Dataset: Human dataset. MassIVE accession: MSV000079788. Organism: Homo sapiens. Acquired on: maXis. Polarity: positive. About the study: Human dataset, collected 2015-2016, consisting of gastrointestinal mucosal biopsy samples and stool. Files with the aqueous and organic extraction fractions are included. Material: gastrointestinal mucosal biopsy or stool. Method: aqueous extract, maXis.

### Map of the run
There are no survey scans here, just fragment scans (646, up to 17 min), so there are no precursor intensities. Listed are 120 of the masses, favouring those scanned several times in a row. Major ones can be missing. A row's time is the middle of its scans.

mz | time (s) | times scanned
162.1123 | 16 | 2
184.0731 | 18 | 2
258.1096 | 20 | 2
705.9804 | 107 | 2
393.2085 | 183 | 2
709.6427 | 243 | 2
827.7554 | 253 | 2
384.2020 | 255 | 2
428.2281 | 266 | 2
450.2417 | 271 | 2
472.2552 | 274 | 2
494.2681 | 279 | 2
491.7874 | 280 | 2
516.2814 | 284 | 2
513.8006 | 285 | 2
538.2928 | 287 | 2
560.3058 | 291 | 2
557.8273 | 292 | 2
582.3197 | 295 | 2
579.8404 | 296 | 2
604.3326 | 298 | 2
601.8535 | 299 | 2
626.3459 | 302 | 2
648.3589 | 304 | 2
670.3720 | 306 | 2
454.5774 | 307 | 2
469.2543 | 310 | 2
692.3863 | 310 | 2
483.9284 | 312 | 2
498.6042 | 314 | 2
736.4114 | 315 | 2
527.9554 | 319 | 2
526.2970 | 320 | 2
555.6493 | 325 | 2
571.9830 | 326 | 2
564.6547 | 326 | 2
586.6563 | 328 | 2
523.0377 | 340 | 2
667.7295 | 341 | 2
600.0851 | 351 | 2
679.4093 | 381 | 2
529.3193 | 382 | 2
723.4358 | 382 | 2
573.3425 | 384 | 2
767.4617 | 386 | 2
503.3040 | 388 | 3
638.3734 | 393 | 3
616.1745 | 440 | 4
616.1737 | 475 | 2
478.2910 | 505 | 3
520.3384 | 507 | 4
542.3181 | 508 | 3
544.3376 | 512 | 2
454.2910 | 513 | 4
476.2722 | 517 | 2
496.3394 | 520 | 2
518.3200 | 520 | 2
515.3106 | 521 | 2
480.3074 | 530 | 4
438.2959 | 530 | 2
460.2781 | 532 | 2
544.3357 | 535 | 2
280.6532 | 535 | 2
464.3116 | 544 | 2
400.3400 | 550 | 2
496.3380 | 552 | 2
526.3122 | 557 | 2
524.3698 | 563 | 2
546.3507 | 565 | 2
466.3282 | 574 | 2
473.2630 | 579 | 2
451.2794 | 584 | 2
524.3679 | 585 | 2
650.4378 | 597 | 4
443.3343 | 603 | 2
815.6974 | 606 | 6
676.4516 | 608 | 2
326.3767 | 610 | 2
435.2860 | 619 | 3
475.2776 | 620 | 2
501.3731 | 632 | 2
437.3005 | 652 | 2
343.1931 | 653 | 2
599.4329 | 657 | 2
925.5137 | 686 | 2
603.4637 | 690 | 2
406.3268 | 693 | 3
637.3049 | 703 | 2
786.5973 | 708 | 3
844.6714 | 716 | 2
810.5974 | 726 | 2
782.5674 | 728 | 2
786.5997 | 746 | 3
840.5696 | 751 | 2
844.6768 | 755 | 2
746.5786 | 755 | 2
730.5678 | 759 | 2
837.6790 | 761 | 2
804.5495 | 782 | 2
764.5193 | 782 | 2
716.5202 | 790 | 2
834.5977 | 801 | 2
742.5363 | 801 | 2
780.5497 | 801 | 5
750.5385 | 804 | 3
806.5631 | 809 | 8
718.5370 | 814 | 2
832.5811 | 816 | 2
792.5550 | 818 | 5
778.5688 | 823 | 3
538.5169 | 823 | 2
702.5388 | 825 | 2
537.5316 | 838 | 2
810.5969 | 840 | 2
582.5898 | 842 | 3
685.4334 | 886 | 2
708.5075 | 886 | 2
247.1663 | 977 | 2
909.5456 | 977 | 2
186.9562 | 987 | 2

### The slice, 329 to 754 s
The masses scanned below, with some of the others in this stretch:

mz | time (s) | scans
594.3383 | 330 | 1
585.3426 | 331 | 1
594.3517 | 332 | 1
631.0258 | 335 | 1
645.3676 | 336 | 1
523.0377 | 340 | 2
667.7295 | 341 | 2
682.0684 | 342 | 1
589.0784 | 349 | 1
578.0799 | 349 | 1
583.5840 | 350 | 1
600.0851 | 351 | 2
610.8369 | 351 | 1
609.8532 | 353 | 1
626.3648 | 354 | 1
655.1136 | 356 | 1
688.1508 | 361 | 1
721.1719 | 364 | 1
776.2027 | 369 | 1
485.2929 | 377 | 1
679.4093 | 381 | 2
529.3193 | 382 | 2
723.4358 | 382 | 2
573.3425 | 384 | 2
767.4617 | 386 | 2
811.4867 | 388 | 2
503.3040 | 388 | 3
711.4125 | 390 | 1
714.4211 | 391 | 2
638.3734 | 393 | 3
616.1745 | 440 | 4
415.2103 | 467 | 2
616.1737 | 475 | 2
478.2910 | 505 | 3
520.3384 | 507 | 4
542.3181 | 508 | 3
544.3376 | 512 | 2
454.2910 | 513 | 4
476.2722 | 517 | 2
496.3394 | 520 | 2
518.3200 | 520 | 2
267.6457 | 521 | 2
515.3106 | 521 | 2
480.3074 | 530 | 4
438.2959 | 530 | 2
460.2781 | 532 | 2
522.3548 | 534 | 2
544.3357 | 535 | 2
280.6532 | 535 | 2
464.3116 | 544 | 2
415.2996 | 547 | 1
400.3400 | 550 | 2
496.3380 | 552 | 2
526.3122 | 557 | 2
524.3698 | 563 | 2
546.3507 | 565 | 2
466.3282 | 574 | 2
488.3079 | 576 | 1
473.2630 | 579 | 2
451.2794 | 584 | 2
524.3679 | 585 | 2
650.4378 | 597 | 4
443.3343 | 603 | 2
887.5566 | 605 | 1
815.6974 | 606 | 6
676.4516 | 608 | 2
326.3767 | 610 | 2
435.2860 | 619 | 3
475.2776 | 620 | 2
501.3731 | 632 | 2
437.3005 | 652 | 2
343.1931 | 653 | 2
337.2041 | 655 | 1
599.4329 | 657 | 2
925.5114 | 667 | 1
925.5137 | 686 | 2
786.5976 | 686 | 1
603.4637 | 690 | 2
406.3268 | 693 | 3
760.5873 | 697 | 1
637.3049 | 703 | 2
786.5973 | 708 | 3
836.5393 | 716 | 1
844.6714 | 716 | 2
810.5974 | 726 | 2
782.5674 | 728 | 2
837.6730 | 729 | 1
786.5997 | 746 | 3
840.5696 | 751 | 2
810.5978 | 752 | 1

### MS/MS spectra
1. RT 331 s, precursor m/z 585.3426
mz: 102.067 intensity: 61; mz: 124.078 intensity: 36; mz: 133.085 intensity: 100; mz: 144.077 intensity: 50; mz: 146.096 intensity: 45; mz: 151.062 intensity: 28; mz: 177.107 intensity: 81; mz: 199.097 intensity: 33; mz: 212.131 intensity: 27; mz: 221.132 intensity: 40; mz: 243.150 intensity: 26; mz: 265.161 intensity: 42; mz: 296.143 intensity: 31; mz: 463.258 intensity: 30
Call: Low-mass fragments fit 146.096 C10H12N+.

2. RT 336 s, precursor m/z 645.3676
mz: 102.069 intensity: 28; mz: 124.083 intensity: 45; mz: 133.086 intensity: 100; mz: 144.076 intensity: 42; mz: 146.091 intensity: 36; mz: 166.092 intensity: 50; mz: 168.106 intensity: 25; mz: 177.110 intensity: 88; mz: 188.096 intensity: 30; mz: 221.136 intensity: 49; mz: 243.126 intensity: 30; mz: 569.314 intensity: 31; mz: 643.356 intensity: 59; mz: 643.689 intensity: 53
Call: Low-mass fragments fit 146.091 C5H12N3O2+.

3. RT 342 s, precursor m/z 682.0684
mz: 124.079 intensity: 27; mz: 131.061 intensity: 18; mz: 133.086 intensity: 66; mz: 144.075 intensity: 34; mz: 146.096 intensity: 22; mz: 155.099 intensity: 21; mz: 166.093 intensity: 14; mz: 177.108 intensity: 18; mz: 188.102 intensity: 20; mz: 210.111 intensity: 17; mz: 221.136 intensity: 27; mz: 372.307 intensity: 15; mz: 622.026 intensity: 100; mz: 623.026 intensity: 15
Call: Low-mass fragments fit 146.096 C10H12N+, 144.075 C5H10N3O2+.

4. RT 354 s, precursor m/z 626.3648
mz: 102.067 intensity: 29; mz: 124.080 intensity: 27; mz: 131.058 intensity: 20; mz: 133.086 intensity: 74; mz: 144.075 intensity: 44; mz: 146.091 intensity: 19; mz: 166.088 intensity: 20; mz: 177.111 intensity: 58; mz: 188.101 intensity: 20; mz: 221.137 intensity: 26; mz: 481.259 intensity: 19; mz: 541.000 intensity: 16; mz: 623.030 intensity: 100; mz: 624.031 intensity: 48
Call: Low-mass fragments fit 146.091 C5H12N3O2+, 144.075 C5H10N3O2+.

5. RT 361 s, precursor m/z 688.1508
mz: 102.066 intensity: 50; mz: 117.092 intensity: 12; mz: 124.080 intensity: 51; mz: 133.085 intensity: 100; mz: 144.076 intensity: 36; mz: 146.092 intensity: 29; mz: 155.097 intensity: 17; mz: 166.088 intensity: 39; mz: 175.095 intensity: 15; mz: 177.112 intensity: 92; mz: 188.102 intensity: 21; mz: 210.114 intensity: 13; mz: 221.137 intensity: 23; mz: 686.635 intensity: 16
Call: Low-mass fragments fit 144.076 C5H10N3O2+, 117.092 C6H13O2+.

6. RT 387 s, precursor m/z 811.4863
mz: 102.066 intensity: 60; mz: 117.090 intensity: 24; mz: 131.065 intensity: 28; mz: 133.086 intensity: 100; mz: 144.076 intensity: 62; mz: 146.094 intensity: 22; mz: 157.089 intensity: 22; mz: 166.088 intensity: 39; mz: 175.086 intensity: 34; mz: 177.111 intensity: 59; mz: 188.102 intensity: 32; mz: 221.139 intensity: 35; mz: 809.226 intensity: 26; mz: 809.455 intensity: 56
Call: Best ion formula, uncertain: C36H75O19+.

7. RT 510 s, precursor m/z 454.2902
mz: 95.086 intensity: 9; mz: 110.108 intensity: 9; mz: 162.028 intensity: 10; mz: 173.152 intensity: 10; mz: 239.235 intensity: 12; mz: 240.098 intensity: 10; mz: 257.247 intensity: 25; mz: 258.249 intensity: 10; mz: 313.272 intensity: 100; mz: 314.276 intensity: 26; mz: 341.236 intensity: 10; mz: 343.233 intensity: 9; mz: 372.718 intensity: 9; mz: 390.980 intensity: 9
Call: Level 3: LPE 16:0 | C21H44NO7P | [M+H]+. Branching and the place of the chain on the backbone are not determined.
Annotated peaks: 95.086: C7H11+; 173.152: C10H21O2+; 239.235: C16H31O+; 240.098: C8H19NO5P+; 257.247: C16H33O2+; 313.272: C19H37O3+

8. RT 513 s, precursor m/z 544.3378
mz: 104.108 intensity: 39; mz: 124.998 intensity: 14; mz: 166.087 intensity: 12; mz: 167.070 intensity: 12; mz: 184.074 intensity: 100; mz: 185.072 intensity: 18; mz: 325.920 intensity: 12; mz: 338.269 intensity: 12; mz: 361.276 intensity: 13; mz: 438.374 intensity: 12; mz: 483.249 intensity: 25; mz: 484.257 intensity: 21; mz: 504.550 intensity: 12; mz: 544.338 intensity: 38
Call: A weak lead: LPC 20:4, C28H50NO7P, [M+H]+.
Annotated peaks: 166.087: C9H12NO2+; 167.070: C9H11O3+; 338.269: C20H36NO3+; 544.338: C28H51NO7P+ precursor

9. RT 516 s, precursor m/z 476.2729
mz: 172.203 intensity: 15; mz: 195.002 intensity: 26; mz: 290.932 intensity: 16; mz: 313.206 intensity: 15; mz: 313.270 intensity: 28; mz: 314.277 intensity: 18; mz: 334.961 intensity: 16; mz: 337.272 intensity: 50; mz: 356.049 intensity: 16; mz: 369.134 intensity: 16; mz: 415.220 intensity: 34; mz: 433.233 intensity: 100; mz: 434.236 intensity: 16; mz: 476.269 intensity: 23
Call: Appears at about the same time as scan 7, and together they fit one molecule, C21H44NO7P, as [M+H]+ there and [M+Na]+ here. A weak lead: LPE 16:0, C21H44NO7P, [M+Na]+.

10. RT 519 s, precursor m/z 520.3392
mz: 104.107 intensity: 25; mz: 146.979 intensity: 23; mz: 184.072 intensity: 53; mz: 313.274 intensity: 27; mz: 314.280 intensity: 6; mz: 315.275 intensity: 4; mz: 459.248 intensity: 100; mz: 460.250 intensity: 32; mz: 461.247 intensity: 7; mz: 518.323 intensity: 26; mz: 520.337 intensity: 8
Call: The ion is C26H51NO7P+.

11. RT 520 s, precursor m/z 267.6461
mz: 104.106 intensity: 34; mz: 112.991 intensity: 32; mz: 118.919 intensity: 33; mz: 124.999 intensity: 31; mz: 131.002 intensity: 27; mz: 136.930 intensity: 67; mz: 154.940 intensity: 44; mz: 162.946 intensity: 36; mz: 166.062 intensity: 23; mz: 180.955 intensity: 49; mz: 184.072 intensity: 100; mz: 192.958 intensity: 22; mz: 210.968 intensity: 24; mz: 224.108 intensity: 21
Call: Likely inorganic or metal-containing ion.

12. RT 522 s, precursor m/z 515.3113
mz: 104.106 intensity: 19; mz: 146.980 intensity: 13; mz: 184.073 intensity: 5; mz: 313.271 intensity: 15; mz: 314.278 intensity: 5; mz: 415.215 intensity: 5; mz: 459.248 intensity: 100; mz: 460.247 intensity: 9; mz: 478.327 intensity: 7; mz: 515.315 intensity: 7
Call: Precursor loses C4H8 to 459.248. Low-mass fragments fit 104.106 C5H14NO+. Possible markers: 104.106 (choline).

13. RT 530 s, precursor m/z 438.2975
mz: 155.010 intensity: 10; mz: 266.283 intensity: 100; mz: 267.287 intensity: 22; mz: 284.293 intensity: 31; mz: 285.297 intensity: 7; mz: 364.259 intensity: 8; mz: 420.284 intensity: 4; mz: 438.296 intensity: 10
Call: C21H44NO6P, [M+H]+: LPE O-16:1 or an isomer (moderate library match).
Annotated peaks: 155.010: C3H8O5P+; 266.283: C18H36N+; 284.293: C18H38NO+; 364.259: C18H39NO4P+; 420.284: C21H43NO5P+; 438.296: C21H45NO6P+ precursor

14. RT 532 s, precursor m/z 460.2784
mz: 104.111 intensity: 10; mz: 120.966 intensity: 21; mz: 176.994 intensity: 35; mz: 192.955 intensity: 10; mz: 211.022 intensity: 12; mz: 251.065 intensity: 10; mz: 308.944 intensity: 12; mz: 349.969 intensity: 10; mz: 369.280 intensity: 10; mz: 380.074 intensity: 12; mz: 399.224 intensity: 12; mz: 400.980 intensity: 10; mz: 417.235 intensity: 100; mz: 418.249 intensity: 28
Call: Elutes with scan 13, and together they fit one molecule, C21H44NO6P, as [M+H]+ there and [M+Na]+ here. A weak lead: LPE O-16:1, C21H44NO6P, [M+Na]+.

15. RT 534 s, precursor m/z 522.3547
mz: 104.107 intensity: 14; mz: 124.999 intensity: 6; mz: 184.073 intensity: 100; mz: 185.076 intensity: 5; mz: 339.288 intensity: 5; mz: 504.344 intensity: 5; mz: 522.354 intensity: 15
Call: Lipid: LPC 18:1 (C26H52NO7P, [M+H]+).
Annotated peaks: 104.107: C5H14NO+; 124.999: C2H6O4P+; 184.073: C5H15NO4P+; 339.288: C21H39O3+; 504.344: C26H51NO6P+; 522.354: C26H53NO7P+ precursor

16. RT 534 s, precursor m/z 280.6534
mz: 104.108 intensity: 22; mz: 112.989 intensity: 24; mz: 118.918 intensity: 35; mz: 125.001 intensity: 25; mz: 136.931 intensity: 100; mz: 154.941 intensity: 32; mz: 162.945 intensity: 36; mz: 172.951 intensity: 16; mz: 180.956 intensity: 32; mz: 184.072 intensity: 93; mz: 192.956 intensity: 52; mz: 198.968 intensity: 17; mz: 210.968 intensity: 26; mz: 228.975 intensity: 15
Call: Likely inorganic or metal-containing ion.

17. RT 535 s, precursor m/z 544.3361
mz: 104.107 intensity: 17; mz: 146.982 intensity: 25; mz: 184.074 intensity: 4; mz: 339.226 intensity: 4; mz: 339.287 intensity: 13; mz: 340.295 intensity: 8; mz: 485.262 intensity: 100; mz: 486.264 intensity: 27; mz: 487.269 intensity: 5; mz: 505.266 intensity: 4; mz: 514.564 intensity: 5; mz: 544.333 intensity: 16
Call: Elutes with scan 15, and the two masses fit one molecule, C26H52NO7P, as [M+H]+ there and [M+Na]+ here. The ion is then C26H52NNaO7P+.
Annotated peaks: 104.107: C5H14NO+; 146.982: C2H5NaO4P+; 339.226: C16H36O5P+; 485.262: C23H43NaO7P+; 544.333: C26H52NNaO7P+ precursor

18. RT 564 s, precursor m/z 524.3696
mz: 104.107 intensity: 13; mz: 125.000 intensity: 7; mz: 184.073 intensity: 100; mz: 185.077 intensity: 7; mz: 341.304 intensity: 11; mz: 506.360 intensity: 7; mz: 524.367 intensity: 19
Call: LPC 18:0, C26H54NO7P, [M+H]+; lysophosphatidylcholine by its class-specific fragments.
Annotated peaks: 104.107: C5H14NO+; 125.000: C2H6O4P+; 184.073: C5H15NO4P+; 341.304: C21H41O3+; 506.360: C26H53NO6P+; 524.367: C26H55NO7P+ precursor

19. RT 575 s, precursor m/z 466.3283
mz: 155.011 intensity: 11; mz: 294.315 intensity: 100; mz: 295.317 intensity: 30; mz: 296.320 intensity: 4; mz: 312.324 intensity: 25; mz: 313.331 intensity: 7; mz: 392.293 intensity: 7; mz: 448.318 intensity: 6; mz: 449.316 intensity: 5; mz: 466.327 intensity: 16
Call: Likely formula C23H48NO6P ([M+H]+, ion C23H49NO6P+).
Candidates for C23H48NO6P [M+H]+, with the chance of each: CCCCCCCCC=CCCCCCCCCNCCOP(=O)(O)OCC(O)CO (in silico) (9%); other (91%)
Annotated peaks: 155.011: C3H8O5P+; 294.315: C20H40N+; 312.324: C20H42NO+; 392.293: C20H43NO4P+; 448.318: C23H47NO5P+; 466.327: C23H49NO6P+ precursor

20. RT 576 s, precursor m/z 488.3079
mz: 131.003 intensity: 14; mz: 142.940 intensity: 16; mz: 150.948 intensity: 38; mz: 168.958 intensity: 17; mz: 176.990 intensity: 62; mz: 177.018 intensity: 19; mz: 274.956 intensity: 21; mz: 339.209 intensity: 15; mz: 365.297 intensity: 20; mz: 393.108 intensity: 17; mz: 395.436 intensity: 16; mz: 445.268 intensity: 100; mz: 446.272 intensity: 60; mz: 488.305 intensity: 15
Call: Comes out with scan 19, and together they fit one molecule, C23H48NO6P, as [M+H]+ there and [M+Na]+ here. A weak lead: LPE O-18:1, C23H48NO6P, [M+Na]+.

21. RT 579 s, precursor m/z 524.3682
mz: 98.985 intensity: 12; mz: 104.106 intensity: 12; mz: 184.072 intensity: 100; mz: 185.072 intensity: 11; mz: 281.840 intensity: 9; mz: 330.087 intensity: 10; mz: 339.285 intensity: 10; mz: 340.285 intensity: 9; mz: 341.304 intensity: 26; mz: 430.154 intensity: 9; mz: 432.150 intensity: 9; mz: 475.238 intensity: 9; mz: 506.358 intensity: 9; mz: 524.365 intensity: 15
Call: Level 3: LPC 18:0 | C26H54NO7P | [M+H]+.
Annotated peaks: 98.985: H4O4P+; 104.106: C5H14NO+; 184.072: C5H15NO4P+; 340.285: C20H38NO3+; 341.304: C21H41O3+; 506.358: C26H53NO6P+; 524.365: C26H55NO7P+ precursor

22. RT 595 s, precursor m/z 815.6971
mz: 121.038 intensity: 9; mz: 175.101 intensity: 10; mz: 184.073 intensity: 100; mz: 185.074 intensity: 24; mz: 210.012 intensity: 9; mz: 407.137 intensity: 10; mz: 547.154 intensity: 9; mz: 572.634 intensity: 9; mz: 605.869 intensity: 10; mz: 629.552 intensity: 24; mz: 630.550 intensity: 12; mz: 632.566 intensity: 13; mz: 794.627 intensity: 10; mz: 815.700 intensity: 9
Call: [M+H]+ of SM 42:1;O2, C47H95N2O6P (rule-based lipid annotation).
Annotated peaks: 121.038: C6H5N2O+; 184.073: C5H15NO4P+; 815.700: C47H96N2O6P+ precursor

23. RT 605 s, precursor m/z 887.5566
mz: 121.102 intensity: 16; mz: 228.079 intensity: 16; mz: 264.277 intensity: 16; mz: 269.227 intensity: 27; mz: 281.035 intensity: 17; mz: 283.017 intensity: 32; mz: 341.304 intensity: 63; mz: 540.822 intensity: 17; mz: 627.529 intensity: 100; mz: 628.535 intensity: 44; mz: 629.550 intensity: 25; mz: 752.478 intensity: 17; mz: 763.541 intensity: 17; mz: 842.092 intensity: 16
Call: A weak lead: PI 38:4, C47H83O13P, [M+H]+.
Annotated peaks: 121.102: C9H13+; 269.227: C20H29+; 283.017: C15H8O4P+; 341.304: C21H41O3+; 629.550: C41H73O4+; 763.541: C41H80O10P+

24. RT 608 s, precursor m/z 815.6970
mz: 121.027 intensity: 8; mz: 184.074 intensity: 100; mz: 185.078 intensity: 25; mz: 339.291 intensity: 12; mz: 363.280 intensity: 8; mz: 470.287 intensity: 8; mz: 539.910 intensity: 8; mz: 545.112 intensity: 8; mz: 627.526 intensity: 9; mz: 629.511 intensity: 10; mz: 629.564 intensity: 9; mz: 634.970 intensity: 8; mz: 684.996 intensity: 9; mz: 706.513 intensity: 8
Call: Lipid: SM 42:1;O2 (C47H95N2O6P, [M+H]+).
Annotated peaks: 121.027: C7H5O2+; 184.074: C5H15NO4P+; 629.564: C38H78O4P+

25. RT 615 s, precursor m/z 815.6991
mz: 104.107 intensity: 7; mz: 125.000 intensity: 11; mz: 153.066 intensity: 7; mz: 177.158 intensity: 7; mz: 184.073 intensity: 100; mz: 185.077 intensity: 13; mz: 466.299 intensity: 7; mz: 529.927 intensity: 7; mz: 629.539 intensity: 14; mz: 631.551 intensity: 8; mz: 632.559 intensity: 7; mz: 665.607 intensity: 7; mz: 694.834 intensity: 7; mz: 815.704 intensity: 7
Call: [M+H]+ of SM 42:1;O2, C47H95N2O6P (rule-based lipid annotation).
Annotated peaks: 104.107: C5H14NO+; 125.000: C2H6O4P+; 177.158: C8H21N2O2+; 184.073: C5H15NO4P+; 629.539: C36H74N2O4P+; 631.551: C36H76N2O4P+; 815.704: C47H96N2O6P+ precursor

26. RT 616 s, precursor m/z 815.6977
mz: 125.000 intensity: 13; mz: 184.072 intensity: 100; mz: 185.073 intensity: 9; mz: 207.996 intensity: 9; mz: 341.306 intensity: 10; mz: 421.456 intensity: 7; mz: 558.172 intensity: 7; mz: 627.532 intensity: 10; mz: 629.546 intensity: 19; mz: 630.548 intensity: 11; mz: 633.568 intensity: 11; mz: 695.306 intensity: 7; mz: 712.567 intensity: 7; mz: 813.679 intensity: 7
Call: sphingomyelin; SM 42:1;O2; C47H95N2O6P; [M+H]+.
Annotated peaks: 125.000: C2H6O4P+; 184.072: C5H15NO4P+; 633.568: C36H78N2O4P+

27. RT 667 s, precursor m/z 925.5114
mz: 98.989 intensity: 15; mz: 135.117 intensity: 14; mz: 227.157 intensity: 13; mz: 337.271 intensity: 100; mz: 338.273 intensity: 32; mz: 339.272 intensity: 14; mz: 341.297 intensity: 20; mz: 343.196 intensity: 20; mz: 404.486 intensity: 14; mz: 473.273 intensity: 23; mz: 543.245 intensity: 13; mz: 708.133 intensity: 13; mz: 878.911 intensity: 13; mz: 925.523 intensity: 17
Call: Low-mass fragments fit 135.117 C10H15+.

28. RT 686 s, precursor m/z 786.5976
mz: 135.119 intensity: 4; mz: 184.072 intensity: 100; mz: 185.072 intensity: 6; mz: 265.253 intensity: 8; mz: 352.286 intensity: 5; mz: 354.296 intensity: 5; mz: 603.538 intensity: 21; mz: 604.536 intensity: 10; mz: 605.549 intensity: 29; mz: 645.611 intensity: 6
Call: phosphatidylcholine; PC 36:2; C44H84NO8P; [M+H]+.
Annotated peaks: 184.072: C5H15NO4P+; 265.253: C18H33O+; 352.286: C21H38NO3+; 354.296: C21H40NO3+; 605.549: C39H73O4+

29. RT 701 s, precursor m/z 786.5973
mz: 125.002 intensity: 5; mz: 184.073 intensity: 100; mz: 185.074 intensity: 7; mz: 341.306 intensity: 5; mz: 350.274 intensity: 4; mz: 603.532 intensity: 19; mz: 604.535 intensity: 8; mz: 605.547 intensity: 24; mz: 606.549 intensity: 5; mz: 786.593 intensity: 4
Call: phosphatidylcholine; PC 36:2; C44H84NO8P; [M+H]+.
Annotated peaks: 184.073: C5H15NO4P+; 341.306: C21H41O3+; 603.532: C39H71O4+; 605.547: C39H73O4+; 786.593: C44H85NO8P+ precursor

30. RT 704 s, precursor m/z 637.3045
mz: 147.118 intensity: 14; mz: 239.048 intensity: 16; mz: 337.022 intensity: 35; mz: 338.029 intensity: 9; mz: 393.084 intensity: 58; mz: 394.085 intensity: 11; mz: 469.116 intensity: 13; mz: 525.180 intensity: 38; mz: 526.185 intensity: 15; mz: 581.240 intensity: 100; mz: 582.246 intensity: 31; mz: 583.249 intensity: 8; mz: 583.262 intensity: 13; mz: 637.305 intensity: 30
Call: Best ion formula, uncertain: C33H51O8P2+.
Candidates for C33H50O8P2 [M+H]+, with the chance of each: CC(C)(C)c1ccc(OP2(=O)OCC3(CO2)COP(=O)(Oc2ccc(C(C)(C)C)cc2C(C)(C)C)OC3)c(C(C)(C)C)c1 (47%); other (53%)
Annotated peaks: 393.084: C15H23O8P2+; 469.116: C21H27O8P2+; 525.180: C25H35O8P2+; 581.240: C29H43O8P2+; 637.305: C33H51O8P2+ precursor

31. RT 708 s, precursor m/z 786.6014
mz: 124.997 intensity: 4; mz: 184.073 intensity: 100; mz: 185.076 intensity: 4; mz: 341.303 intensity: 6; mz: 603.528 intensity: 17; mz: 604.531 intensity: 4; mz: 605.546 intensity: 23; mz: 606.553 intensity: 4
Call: [M+H]+ of PC 36:2, C44H84NO8P (rule-based lipid annotation). Sum composition; the individual chains are not resolved.
Annotated peaks: 184.073: C5H15NO4P+; 341.303: C21H41O3+; 605.546: C39H73O4+; 606.553: C35H77NO4P+

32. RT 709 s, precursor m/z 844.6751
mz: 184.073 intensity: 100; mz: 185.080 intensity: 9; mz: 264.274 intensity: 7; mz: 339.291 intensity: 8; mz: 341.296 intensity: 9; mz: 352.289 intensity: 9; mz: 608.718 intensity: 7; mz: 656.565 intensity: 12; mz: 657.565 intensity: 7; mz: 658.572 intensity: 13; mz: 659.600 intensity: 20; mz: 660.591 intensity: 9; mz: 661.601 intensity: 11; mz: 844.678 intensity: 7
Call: Level 3: PC 40:1 | C48H94NO8P | [M+H]+.
Annotated peaks: 184.073: C5H15NO4P+; 185.080: C9H13O4+; 659.600: C43H79O4+; 660.591: C42H78NO4+; 844.678: C48H95NO8P+ precursor

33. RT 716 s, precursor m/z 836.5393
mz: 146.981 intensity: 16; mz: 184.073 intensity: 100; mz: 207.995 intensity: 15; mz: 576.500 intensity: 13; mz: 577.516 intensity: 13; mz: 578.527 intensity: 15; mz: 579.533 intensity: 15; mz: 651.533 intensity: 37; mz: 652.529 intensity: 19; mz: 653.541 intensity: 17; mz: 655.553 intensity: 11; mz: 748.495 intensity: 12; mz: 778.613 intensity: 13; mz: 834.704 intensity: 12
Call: Likely the lipid PS 40:6 (C46H78NO10P, [M+H]+).
Annotated peaks: 184.073: C5H15NO4P+; 576.500: C36H66NO4+; 577.516: C37H69O4+; 579.533: C37H71O4+

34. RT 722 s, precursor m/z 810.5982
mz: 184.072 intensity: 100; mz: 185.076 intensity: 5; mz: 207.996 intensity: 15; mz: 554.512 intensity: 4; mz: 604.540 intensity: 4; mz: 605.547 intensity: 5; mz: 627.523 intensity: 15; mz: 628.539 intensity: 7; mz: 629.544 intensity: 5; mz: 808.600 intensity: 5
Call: [M+H]+ of PC 38:4, C46H84NO8P (rule-based lipid annotation).
Annotated peaks: 184.072: C5H15NO4P+; 554.512: C34H68NO4+; 604.540: C35H75NO4P+; 605.547: C39H73O4+

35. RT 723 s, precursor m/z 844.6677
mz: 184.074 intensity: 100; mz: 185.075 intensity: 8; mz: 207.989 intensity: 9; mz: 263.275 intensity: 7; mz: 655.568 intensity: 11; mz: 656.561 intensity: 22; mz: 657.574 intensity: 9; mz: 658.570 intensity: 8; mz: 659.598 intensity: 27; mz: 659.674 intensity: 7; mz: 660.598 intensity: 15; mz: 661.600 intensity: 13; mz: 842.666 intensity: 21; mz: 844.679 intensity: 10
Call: Unknown.

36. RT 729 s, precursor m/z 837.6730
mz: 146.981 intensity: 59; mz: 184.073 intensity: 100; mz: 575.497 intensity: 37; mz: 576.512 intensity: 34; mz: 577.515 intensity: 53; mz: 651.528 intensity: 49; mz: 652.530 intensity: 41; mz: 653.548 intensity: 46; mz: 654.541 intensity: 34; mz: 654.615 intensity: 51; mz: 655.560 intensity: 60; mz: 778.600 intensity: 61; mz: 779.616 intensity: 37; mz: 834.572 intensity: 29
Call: Best ion formula, uncertain: C47H95N2NaO6P+. This ion alone may not settle the call.
Annotated peaks: 576.512: C33H71NO4P+; 778.600: C44H86NNaO6P+

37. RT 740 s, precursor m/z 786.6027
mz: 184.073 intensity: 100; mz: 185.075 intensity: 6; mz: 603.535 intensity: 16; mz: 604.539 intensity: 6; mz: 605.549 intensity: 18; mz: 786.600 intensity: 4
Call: [M+H]+ of PC 36:2, C44H84NO8P (rule-based lipid annotation).
Annotated peaks: 184.073: C5H15NO4P+; 603.535: C39H71O4+; 605.549: C39H73O4+; 786.600: C44H85NO8P+ precursor

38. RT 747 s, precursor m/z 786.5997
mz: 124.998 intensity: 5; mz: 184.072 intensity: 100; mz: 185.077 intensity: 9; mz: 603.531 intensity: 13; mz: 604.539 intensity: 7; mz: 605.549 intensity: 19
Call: Level 3: PC 36:2 | C44H84NO8P | [M+H]+.
Annotated peaks: 184.072: C5H15NO4P+; 603.531: C39H71O4+; 605.549: C39H73O4+

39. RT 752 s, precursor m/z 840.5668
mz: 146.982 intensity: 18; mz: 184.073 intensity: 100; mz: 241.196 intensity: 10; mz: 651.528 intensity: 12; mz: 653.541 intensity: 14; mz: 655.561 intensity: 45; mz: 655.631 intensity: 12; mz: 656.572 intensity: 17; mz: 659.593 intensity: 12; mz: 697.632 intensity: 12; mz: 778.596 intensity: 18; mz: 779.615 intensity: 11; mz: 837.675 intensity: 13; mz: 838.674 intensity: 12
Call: Likely the lipid PS 40:4 (C46H82NO10P, [M+H]+).
Annotated peaks: 184.073: C5H15NO4P+; 241.196: C18H25+; 655.631: C45H83O2+; 656.572: C39H79NO4P+; 659.593: C43H79O4+

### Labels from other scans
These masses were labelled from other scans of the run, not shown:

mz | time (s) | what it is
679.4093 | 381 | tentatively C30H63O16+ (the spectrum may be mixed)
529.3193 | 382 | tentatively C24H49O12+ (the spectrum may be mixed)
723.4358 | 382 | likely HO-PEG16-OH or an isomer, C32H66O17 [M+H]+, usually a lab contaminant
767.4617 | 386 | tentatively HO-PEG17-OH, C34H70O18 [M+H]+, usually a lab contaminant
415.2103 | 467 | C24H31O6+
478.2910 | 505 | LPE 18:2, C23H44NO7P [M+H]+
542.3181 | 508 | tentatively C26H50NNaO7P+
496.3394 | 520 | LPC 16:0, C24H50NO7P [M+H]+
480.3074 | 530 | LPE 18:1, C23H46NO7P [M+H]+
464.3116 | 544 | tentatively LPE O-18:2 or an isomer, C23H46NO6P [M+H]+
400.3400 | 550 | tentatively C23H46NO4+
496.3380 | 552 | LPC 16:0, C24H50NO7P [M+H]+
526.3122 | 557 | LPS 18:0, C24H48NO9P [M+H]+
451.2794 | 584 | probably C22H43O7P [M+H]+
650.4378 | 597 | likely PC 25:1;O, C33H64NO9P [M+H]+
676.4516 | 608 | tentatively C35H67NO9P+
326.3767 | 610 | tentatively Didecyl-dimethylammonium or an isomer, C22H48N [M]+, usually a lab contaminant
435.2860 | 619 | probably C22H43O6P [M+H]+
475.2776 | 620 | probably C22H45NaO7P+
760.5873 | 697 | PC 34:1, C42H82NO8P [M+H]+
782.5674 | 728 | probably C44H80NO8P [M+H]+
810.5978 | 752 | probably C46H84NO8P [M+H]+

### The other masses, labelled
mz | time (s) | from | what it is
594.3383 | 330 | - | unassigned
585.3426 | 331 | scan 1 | unassigned
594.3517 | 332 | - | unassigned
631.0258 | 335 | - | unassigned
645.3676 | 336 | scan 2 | unassigned
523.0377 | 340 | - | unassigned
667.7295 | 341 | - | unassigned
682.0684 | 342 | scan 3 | unassigned
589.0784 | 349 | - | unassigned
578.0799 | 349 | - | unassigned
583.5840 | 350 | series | likely an ethoxylated polymer, in a series 44.026 Da apart in neutral mass
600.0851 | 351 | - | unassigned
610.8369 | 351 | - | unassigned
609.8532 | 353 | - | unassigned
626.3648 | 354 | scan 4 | unassigned
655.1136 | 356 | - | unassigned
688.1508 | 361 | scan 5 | unassigned
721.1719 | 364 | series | likely an ethoxylated polymer, in a series 44.026 Da apart in neutral mass
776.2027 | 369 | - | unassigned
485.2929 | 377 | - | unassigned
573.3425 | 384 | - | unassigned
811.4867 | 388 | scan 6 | tentatively C36H75O19+
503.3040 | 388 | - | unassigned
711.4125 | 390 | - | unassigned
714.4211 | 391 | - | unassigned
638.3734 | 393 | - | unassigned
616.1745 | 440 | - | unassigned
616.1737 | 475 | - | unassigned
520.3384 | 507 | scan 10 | probably C26H51NO7P+
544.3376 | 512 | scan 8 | tentatively LPC 20:4, C28H50NO7P [M+H]+
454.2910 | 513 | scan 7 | LPE 16:0, C21H44NO7P [M+H]+
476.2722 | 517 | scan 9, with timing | probably [M+Na]+ of the molecule that gives 454.2910 (LPE 16:0)
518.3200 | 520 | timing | probably [M+Na]+ of the molecule that gives 496.3394 (LPC 16:0)
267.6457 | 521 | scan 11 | probably an inorganic or metal-containing ion
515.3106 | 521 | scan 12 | unassigned
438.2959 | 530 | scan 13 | tentatively LPE O-16:1 or an isomer, C21H44NO6P [M+H]+
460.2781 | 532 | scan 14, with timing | probably [M+Na]+ of the molecule that gives 438.2959 (tentatively LPE O-16:1 or an isomer)
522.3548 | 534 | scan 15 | LPC 18:1, C26H52NO7P [M+H]+
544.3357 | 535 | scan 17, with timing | probably [M+Na]+ of the molecule that gives 522.3548 (LPC 18:1)
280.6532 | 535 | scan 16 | probably an inorganic or metal-containing ion
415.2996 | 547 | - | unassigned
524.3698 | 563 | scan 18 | LPC 18:0, C26H54NO7P [M+H]+
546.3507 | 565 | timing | probably [M+Na]+ of the molecule that gives 524.3698 (LPC 18:0)
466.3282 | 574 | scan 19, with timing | probably [M+H]+ of the molecule that gives 488.3079 (tentatively LPE O-18:1)
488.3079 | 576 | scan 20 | tentatively LPE O-18:1, C23H48NO6P [M+Na]+
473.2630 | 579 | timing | probably [M+Na]+ of the molecule that gives 451.2794 (C22H43O7P)
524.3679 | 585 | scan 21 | LPC 18:0, C26H54NO7P [M+H]+
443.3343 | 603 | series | likely an ethoxylated polymer, in a series 44.026 Da apart in neutral mass
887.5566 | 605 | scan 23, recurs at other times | tentatively PI 38:4, C47H83O13P [M+H]+ (perhaps background, or a peak's tail)
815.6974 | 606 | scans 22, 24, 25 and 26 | SM 42:1;O2, C47H95N2O6P [M+H]+
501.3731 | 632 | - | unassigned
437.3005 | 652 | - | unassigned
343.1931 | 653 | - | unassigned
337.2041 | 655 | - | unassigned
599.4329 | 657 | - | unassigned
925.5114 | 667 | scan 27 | unassigned
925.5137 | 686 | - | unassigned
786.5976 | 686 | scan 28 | PC 36:2, C44H84NO8P [M+H]+
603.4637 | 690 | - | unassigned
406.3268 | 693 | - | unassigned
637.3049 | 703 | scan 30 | tentatively C33H51O8P2+
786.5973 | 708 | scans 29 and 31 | PC 36:2, C44H84NO8P [M+H]+
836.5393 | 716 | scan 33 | likely PS 40:6, C46H78NO10P [M+H]+
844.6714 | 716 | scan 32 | PC 40:1, C48H94NO8P [M+H]+
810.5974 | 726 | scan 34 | PC 38:4, C46H84NO8P [M+H]+
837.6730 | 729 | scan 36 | tentatively C47H95N2NaO6P+
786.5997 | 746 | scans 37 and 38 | PC 36:2, C44H84NO8P [M+H]+
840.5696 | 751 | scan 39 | likely PS 40:4, C46H82NO10P [M+H]+

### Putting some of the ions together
- At 513 s, 2 masses probably come from one molecule, LPE 16:0 (C21H44NO7P): 454.2910 [M+H]+ and 476.2722 [M+Na]+.
- At 520 s, 2 masses probably come from one molecule, LPC 16:0 (C24H50NO7P): 496.3394 [M+H]+ and 518.3200 [M+Na]+.
- At 530 s, 2 masses probably come from one molecule, tentatively LPE O-16:1 or an isomer (C21H44NO6P): 438.2959 [M+H]+ and 460.2781 [M+Na]+.
- At 534 s, 2 masses probably come from one molecule, LPC 18:1 (C26H52NO7P): 522.3548 [M+H]+ and 544.3357 [M+Na]+.
- At 563 s, 2 masses probably come from one molecule, LPC 18:0 (C26H54NO7P): 524.3698 [M+H]+ and 546.3507 [M+Na]+.
- At 576 s, 2 masses probably come from one molecule, tentatively LPE O-18:1 (C23H48NO6P): 488.3079 [M+Na]+ and 466.3282 [M+H]+.
- At 584 s, 2 masses probably come from one molecule, C22H43O7P: 451.2794 [M+H]+ and 473.2630 [M+Na]+.